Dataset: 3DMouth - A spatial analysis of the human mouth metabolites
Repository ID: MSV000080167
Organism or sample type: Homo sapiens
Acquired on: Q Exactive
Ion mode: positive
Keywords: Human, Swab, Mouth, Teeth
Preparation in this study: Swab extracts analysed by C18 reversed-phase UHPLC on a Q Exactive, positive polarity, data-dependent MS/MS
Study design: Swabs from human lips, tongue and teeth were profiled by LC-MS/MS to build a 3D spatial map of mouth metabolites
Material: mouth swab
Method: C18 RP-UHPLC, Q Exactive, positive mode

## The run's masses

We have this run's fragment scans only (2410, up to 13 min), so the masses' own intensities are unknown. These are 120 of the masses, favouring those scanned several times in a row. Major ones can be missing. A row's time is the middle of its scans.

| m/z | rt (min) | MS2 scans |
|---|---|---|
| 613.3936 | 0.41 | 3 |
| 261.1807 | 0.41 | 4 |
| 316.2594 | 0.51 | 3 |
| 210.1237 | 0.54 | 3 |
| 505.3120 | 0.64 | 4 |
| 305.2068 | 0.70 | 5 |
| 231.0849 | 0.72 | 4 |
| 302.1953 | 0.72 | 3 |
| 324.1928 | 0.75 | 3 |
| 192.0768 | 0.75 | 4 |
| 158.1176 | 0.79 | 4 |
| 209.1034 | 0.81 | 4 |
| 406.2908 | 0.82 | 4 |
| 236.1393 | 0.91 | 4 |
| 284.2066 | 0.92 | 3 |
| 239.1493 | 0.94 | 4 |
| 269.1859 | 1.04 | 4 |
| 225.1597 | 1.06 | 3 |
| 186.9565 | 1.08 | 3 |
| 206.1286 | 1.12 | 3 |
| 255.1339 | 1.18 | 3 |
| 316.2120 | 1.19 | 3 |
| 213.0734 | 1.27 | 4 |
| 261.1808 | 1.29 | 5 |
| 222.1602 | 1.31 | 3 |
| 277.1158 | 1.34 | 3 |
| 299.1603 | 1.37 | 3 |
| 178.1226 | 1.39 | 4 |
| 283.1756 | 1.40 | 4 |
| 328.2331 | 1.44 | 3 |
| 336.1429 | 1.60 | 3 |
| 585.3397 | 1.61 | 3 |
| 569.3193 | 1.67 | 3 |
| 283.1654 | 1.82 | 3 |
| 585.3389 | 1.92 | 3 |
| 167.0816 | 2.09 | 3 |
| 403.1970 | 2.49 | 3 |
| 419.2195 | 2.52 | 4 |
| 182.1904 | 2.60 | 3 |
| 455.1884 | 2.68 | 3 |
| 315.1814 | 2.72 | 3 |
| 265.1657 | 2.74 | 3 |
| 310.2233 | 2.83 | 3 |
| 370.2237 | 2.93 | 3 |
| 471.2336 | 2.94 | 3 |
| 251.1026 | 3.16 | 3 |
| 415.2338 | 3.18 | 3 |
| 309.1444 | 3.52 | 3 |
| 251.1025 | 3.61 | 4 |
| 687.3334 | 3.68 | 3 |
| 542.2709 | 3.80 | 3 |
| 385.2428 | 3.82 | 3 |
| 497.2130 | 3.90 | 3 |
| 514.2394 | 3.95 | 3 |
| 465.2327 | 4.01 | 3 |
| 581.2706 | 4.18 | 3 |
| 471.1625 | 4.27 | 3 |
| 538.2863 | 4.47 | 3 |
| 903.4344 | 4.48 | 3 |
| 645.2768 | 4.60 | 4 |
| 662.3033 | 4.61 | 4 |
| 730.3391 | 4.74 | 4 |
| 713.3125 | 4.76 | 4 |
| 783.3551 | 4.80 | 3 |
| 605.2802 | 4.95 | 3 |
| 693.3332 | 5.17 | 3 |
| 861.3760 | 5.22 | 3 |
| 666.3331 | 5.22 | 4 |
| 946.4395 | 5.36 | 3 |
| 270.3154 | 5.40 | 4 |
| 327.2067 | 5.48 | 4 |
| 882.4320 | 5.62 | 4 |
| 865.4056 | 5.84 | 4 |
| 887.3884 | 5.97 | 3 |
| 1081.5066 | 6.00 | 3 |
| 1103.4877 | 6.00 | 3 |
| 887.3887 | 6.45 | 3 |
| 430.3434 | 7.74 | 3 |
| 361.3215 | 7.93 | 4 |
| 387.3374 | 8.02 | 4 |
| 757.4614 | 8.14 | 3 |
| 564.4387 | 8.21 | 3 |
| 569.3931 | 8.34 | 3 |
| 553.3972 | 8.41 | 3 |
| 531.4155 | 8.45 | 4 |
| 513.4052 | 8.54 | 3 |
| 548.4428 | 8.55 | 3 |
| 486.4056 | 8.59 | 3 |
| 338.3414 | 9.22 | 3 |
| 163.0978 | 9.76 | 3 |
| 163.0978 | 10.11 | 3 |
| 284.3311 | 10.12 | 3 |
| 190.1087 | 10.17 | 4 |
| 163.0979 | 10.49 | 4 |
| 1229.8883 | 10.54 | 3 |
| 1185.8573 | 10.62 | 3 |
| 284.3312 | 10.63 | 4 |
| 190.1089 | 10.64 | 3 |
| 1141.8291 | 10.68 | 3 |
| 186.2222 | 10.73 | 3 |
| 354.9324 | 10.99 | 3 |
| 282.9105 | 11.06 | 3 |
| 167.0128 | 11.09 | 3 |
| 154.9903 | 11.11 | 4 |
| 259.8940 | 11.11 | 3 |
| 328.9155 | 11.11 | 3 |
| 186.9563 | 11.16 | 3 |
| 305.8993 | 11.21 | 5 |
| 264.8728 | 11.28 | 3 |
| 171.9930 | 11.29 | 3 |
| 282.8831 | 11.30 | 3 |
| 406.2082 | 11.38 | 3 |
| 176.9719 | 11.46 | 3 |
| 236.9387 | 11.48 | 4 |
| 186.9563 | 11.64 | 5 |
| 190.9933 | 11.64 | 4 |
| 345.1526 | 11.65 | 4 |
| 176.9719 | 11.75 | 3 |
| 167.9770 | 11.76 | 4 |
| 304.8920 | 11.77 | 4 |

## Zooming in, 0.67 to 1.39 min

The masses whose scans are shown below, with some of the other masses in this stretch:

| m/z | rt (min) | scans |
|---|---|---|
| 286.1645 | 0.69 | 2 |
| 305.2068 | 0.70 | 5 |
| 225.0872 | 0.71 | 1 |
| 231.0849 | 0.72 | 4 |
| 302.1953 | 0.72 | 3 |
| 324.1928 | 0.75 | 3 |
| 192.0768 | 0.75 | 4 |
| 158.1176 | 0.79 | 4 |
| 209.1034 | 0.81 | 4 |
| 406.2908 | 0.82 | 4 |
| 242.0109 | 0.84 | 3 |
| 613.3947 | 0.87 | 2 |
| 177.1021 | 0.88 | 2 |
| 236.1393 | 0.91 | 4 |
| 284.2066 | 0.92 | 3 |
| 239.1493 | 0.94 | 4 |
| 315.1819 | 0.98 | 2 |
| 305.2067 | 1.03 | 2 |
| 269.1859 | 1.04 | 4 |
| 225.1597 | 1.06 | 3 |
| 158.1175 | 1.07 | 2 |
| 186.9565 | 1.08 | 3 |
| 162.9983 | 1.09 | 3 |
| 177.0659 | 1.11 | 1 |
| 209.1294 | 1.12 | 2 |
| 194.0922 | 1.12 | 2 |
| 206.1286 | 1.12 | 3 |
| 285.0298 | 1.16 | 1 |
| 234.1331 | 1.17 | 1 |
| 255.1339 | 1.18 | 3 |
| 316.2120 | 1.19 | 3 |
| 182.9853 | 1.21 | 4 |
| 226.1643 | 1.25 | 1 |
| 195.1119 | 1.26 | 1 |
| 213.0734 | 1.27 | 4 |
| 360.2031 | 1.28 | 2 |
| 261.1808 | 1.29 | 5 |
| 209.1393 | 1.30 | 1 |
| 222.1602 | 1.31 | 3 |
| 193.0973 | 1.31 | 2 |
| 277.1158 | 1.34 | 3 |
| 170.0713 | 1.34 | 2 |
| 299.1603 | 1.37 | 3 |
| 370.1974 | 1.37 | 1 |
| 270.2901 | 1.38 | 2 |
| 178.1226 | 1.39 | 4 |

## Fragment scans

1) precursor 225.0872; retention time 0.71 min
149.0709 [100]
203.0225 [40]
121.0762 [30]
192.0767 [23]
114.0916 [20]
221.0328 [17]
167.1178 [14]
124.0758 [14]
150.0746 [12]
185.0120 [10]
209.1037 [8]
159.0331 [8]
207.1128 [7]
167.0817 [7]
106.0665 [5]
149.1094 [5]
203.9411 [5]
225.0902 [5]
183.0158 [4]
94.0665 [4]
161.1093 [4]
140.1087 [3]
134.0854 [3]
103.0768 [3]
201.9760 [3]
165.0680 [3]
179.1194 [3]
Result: Ion C10H13N2O4+, likely [M+H]+ of C10H12N2O4; structure open. Estimated probability 0.99. Class: Benzene and substituted derivatives.
Peak formulas, by exact mass:
106.0665 C7H8N+
121.0762 C7H9N2+
124.0758 C7H10NO+
149.0709 C8H9N2O+ (loss of C2H4O3)
167.0817 C8H11N2O2+ (loss of C2H2O2)
225.0902 C10H13N2O4+ precursor

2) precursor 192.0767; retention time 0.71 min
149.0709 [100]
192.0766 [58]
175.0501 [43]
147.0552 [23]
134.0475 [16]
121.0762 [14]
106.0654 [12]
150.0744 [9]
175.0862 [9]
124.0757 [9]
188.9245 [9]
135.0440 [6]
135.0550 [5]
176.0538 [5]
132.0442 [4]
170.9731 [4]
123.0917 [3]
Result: Ion formula C9H10N3O2+; adduct and structure open. Estimated probability 1.00.
Peak formulas, by exact mass:
106.0654 C7H8N+ (loss of C2H2N2O2)
121.0762 C7H9N2+ (loss of C2HNO2)
124.0757 C7H10NO+ (loss of C2N2O)
135.0440 C8H7O2+ (loss of CH3N3)
135.0550 C7H7N2O+ (loss of C2H3NO)
147.0552 C8H7N2O+ (loss of CH3NO)
149.0709 C8H9N2O+ (loss of HNCO)
175.0501 C9H7N2O2+ (loss of NH3)
192.0766 C9H10N3O2+ precursor

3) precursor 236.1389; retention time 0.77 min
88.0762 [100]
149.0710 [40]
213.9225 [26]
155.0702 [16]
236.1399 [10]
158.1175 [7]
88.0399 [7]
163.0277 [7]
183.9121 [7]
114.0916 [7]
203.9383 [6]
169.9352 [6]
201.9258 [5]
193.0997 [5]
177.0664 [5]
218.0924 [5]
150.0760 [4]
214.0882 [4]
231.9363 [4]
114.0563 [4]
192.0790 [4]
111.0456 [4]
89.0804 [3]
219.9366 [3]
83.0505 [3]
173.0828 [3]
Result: Ion C12H18N3O2+, likely [M+H]+ of C12H17N3O2; structure open. Estimated probability 0.94.
Structure candidates for C12H17N3O2 [M+H]+, most likely first:
N-(3-amino-4-methylphenyl)morpholine-4-carboxamide, Cc1ccc(NC(=O)N2CCOCC2)cc1N, p=0.23
N-(5-amino-2-methylphenyl)morpholine-4-carboxamide, Cc1ccc(N)cc1NC(=O)N1CCOCC1, p=0.05
none of these, p=0.72
Peak formulas, by exact mass:
88.0399 C3H6NO2+
88.0762 C4H10NO+
114.0916 C6H12NO+
149.0710 C8H9N2O+ (loss of C4H9NO)
158.1175 C8H16NO2+ (loss of C4H2N2)
177.0664 C9H9N2O2+ (loss of C3H9N)
193.0997 C10H13N2O2+ (loss of C2H5N)
236.1399 C12H18N3O2+ precursor

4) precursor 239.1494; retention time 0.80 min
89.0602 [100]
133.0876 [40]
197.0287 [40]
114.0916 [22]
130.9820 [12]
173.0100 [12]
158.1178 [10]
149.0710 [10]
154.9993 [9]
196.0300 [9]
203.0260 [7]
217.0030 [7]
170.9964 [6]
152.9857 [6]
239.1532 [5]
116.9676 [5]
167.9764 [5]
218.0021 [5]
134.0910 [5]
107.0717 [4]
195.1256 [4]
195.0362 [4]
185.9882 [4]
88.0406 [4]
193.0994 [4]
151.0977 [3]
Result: Ion C10H23O6+, likely [M+H]+ of C10H22O6; structure open. Estimated probability 0.96.
Structure candidates for C10H22O6 [M+H]+, most likely first:
pentaethylene glycol, OCCOCCOCCOCCOCCO, p=0.32
none of these, p=0.68
Peak formulas, by exact mass:
89.0602 C4H9O2+
107.0717 C4H11O3+
133.0876 C6H13O3+

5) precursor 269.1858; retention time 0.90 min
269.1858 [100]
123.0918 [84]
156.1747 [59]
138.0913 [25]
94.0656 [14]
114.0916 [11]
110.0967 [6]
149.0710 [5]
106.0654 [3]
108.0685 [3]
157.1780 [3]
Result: Ion formula C14H25N2O3+; adduct and structure open. Estimated probability 0.96.
Peak formulas, by exact mass:
94.0656 C6H8N+
110.0967 C7H12N+
114.0916 C6H12NO+
123.0918 C7H11N2+
138.0913 C8H12NO+
156.1747 C10H22N+
269.1858 C14H25N2O3+ precursor

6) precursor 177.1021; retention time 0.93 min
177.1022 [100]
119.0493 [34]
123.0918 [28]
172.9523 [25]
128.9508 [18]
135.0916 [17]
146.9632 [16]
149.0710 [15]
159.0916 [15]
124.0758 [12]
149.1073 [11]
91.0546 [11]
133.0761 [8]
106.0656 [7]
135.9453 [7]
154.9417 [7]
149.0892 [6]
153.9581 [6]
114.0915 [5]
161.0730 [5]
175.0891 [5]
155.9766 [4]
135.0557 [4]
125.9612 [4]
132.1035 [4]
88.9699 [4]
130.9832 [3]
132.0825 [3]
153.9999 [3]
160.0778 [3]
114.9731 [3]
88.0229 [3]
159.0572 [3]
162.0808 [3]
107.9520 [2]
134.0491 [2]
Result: Ion C10H13N2O+, likely [M+H]+ of C10H12N2O; structure open. Estimated probability 0.91.
Structure candidates for C10H12N2O [M+H]+, most likely first:
N-(3-amino-4-methylphenyl)prop-2-enamide, C=CC(=O)Nc1ccc(C)c(N)c1, p=0.17
none of these, p=0.83
Peak formulas, by exact mass:
91.0546 C7H7+ (loss of C3H6N2O)
106.0656 C7H8N+ (loss of C3H5NO)
119.0493 C8H7O+ (loss of C2H6N2)
123.0918 C7H11N2+ (loss of C3H2O)
124.0758 C7H10NO+ (loss of C3H3N)
132.0825 C9H10N+ (loss of CH3NO)
133.0761 C8H9N2+ (loss of C2H4O)
135.0557 C7H7N2O+ (loss of C3H6)
135.0916 C8H11N2+ (loss of C2H2O)
149.0710 C8H9N2O+ (loss of C2H4)
149.1073 C9H13N2+ (loss of CO)
159.0916 C10H11N2+ (loss of H2O)
160.0778 C10H10NO+ (loss of NH3)
161.0730 C9H9N2O+ (loss of CH4)
177.1022 C10H13N2O+ precursor

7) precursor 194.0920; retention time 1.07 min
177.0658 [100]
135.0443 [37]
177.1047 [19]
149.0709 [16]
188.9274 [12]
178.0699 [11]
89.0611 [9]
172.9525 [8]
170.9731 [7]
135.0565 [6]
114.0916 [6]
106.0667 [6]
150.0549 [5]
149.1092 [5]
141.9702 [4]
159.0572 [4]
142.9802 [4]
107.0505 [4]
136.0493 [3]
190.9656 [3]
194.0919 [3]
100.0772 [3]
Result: Ion formula C9H12N3O2+; adduct and structure open. Estimated probability 0.93.
Peak formulas, by exact mass:
106.0667 C7H8N+ (loss of C2H4N2O2)
135.0443 C8H7O2+ (loss of CH5N3)
135.0565 C7H7N2O+ (loss of C2H5NO)
149.0709 C8H9N2O+ (loss of CH3NO)
150.0549 C8H8NO2+ (loss of CH4N2)
159.0572 C9H7N2O+ (loss of H2O + NH3)
177.0658 C9H9N2O2+ (loss of NH3)
194.0919 C9H12N3O2+ precursor

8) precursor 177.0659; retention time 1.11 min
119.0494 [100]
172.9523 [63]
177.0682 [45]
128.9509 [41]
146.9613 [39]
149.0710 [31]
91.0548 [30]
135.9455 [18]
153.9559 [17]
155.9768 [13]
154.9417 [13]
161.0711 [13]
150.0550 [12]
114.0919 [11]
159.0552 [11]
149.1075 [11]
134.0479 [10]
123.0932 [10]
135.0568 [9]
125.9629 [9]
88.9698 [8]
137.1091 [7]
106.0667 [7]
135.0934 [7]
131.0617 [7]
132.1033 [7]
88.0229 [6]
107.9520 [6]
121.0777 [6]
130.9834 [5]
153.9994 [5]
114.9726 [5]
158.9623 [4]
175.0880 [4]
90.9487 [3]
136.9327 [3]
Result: Ion C9H9N2O2+, likely [M+H]+ of C9H8N2O2; structure open.

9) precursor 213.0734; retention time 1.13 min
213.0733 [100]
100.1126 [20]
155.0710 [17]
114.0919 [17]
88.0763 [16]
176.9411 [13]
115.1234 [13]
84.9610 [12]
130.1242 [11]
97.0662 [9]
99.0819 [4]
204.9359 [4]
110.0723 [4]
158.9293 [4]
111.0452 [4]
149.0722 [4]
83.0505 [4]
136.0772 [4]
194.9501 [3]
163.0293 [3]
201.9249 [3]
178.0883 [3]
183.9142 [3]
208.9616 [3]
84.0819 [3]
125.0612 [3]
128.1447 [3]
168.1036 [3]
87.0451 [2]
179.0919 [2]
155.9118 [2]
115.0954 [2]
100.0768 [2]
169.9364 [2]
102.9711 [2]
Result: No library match. No confident formula. Small ions: 87.0451 C4H7O2+.

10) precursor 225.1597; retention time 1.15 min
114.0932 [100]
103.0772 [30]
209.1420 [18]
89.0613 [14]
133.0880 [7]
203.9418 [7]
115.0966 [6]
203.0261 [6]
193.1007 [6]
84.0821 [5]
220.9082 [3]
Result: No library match. Formula candidates: C12H21N2O2+ 0.58. If C12H21N2O2+: fragments: 114.0932 C6H12NO+, 103.0772 C5H11O2+, 84.0821 C5H10N+.

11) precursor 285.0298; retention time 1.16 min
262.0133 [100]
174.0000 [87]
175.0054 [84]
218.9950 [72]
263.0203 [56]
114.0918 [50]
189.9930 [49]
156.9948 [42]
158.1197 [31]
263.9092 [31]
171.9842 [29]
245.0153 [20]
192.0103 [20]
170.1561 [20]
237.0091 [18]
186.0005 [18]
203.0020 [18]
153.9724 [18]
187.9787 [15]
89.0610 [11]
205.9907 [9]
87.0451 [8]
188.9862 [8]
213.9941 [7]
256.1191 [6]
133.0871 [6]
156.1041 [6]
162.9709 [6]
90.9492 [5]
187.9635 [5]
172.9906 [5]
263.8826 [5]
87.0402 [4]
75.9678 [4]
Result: Probably not a sample metabolite as such: iron adduct ion, FeC10H15NO5+. Estimated probability 0.84.

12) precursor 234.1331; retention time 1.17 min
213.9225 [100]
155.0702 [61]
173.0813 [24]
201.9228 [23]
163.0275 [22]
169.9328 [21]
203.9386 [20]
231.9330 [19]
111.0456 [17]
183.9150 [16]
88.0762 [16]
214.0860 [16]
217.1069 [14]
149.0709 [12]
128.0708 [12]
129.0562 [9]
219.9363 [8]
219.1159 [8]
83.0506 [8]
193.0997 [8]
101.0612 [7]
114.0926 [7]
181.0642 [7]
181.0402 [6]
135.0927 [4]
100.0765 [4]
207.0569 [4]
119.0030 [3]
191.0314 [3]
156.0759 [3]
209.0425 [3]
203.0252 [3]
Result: Best ion formula, uncertain: C10H20NO5+. Some main peaks are unassigned, so the spectrum may be mixed.

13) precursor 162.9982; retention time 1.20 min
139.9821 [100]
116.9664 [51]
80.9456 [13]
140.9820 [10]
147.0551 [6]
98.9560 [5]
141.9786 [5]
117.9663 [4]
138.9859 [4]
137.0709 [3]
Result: Likely inorganic or metal-containing ion. Estimated probability 0.80.

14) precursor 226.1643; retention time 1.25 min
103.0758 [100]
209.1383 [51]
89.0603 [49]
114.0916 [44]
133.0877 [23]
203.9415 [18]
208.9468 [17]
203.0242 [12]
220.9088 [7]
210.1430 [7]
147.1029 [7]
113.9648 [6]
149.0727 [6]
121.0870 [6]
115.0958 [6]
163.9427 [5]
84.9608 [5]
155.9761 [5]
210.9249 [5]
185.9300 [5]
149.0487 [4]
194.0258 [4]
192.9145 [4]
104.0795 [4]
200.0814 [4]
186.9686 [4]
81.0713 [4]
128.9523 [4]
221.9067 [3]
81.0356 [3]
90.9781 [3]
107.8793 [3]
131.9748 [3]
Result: Ion formula C9H24NO5+; adduct and structure open. Estimated probability 1.00. Class: Organooxygen compounds.
Peak formulas, by exact mass:
89.0603 C4H9O2+
103.0758 C5H11O2+
121.0870 C5H13O3+
133.0877 C6H13O3+
147.1029 C7H15O3+
209.1383 C9H21O5+ (loss of NH3)

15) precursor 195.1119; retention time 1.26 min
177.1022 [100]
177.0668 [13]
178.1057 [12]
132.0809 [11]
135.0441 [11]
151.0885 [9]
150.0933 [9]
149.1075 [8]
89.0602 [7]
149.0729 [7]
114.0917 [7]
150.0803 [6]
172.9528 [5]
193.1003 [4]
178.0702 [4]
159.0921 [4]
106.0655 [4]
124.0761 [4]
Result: Best ion formula, uncertain: C10H15N2O2+. This ion alone may not settle the call. Estimated probability 0.77.
Peak formulas, by exact mass:
114.0917 C6H12NO+ (loss of C4H3NO)
132.0809 C9H10N+ (loss of CH5NO2)
135.0441 C8H7O2+ (loss of C2H8N2)
149.0729 C8H9N2O+ (loss of C2H6O)
149.1075 C9H13N2+ (loss of CH2O2)
150.0933 C9H12NO+ (loss of CH3NO)
151.0885 C8H11N2O+ (loss of C2H4O)
177.1022 C10H13N2O+ (loss of H2O)

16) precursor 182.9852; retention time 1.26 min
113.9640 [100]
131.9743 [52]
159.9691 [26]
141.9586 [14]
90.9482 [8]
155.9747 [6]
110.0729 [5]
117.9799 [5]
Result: Likely inorganic or metal-containing ion. Estimated probability 0.80.

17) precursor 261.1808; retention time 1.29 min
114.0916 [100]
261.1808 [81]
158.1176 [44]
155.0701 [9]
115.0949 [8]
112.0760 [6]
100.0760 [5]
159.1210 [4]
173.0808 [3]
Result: Ion C12H25N2O4+, likely [M+H]+ of C12H24N2O4; structure open. Estimated probability 0.97.
Structure candidates for C12H24N2O4 [M+H]+, most likely first:
[O-][N+]1(CCOCCN2CCOCC2)CCOCC1 (in silico), p=0.12
none of these, p=0.88
Peak formulas, by exact mass:
100.0760 C5H10NO+
112.0760 C6H10NO+
114.0916 C6H12NO+
158.1176 C8H16NO2+
261.1808 C12H25N2O4+ precursor

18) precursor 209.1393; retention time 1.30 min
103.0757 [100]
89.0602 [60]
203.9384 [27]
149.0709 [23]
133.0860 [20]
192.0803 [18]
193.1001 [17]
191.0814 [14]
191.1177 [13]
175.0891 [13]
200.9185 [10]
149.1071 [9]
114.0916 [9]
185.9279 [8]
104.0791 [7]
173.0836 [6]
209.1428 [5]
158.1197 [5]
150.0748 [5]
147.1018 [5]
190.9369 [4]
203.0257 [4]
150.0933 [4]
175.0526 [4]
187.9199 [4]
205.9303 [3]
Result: [M+H]+ of C9H20O5, probably COCCOCCOCCOCCO. Estimated probability 0.73. Class: Organooxygen compounds.
Structure candidates for C9H20O5 [M+H]+, most likely first:
COCCOCCOCCOCCO, p=0.73
none of these, p=0.27
Peak formulas, by exact mass:
89.0602 C4H9O2+
103.0757 C5H11O2+ (*CCOCCOC)
133.0860 C6H13O3+ (loss of C3H8O2)
147.1018 C7H15O3+ (*CCOCCOCCOC)

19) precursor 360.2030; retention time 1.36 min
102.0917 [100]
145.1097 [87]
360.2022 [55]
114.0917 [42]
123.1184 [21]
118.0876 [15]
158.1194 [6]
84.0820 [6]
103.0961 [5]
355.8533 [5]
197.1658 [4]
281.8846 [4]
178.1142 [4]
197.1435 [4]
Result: Ion C17H30NO7+, likely [M+H]+ of C17H29NO7; structure open. A better scan would help confirm this. Estimated probability 0.86.
Structure candidates for C17H29NO7 [M+H]+, most likely first:
CC1(C)CC(OC(=O)CC(CC(=O)O)C(=O)O)CC(C)(C)N1CCO (in silico), p=0.11
none of these, p=0.89
Peak formulas, by exact mass:
84.0820 C5H10N+
102.0917 C5H12NO+
114.0917 C6H12NO+
118.0876 C5H12NO2+
123.1184 C9H15+
158.1194 C8H16NO2+
360.2022 C17H30NO7+ precursor

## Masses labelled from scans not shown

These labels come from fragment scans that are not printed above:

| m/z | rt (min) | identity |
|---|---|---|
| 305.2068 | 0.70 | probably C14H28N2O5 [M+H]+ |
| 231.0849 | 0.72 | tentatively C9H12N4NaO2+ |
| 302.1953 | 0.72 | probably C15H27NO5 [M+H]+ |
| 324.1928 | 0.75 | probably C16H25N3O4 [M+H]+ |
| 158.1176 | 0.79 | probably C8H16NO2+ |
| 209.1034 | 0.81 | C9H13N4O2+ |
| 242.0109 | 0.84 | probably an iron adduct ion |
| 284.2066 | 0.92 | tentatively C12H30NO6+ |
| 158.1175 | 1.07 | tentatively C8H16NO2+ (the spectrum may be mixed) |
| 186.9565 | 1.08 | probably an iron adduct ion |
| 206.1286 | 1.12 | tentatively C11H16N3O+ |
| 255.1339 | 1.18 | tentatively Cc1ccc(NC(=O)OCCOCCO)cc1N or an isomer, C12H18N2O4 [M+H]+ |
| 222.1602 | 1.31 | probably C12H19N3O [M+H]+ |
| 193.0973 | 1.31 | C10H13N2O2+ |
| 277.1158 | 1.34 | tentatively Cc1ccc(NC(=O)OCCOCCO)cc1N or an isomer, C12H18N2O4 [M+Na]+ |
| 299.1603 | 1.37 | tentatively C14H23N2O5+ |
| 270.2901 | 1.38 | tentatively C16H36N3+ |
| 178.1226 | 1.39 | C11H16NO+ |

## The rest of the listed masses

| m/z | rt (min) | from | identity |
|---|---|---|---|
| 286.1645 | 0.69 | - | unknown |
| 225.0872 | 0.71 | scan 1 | probably C10H12N2O4 [M+H]+ |
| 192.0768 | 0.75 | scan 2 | C9H10N3O2+ |
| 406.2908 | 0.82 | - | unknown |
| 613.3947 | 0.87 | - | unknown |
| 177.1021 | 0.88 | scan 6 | probably C10H12N2O [M+H]+ |
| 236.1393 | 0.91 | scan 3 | probably C12H17N3O2 [M+H]+ |
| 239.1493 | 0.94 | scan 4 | probably C10H22O6 [M+H]+ |
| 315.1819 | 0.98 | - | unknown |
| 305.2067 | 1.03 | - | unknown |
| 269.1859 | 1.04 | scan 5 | C14H25N2O3+ |
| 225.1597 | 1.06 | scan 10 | unknown |
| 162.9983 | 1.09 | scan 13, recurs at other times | probably an inorganic or metal-containing ion (perhaps background, or a peak's tail) |
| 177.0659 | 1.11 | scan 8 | probably C9H8N2O2 [M+H]+ |
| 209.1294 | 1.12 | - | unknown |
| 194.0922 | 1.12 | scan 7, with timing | probably [M+NH4]+ of the molecule that gives 177.0659 (C9H8N2O2) |
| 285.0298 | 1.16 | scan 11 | probably an iron adduct ion |
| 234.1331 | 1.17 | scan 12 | tentatively C10H20NO5+ (the spectrum may be mixed) |
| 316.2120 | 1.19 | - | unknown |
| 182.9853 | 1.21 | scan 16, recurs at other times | probably an inorganic or metal-containing ion (perhaps background, or a peak's tail) |
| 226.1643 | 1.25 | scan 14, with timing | probably [M+NH4]+ of the molecule that gives 209.1393 (likely COCCOCCOCCOCCO), usually a lab contaminant |
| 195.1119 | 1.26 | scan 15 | tentatively C10H15N2O2+ |
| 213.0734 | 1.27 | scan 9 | unknown |
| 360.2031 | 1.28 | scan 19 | probably C17H29NO7 [M+H]+ |
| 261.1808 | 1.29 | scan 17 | probably C12H24N2O4 [M+H]+ |
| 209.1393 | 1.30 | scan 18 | likely COCCOCCOCCOCCO, C9H20O5 [M+H]+, usually a lab contaminant |
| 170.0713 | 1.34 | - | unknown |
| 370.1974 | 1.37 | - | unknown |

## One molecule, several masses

- At 1.11 min, 2 masses probably come from one molecule, C9H8N2O2: 177.0659 [M+H]+ and 194.0922 [M+NH4]+.
- At 1.30 min, 2 masses probably come from one molecule, likely COCCOCCOCCOCCO (C9H20O5), usually a lab contaminant: 209.1393 [M+H]+ and 226.1643 [M+NH4]+.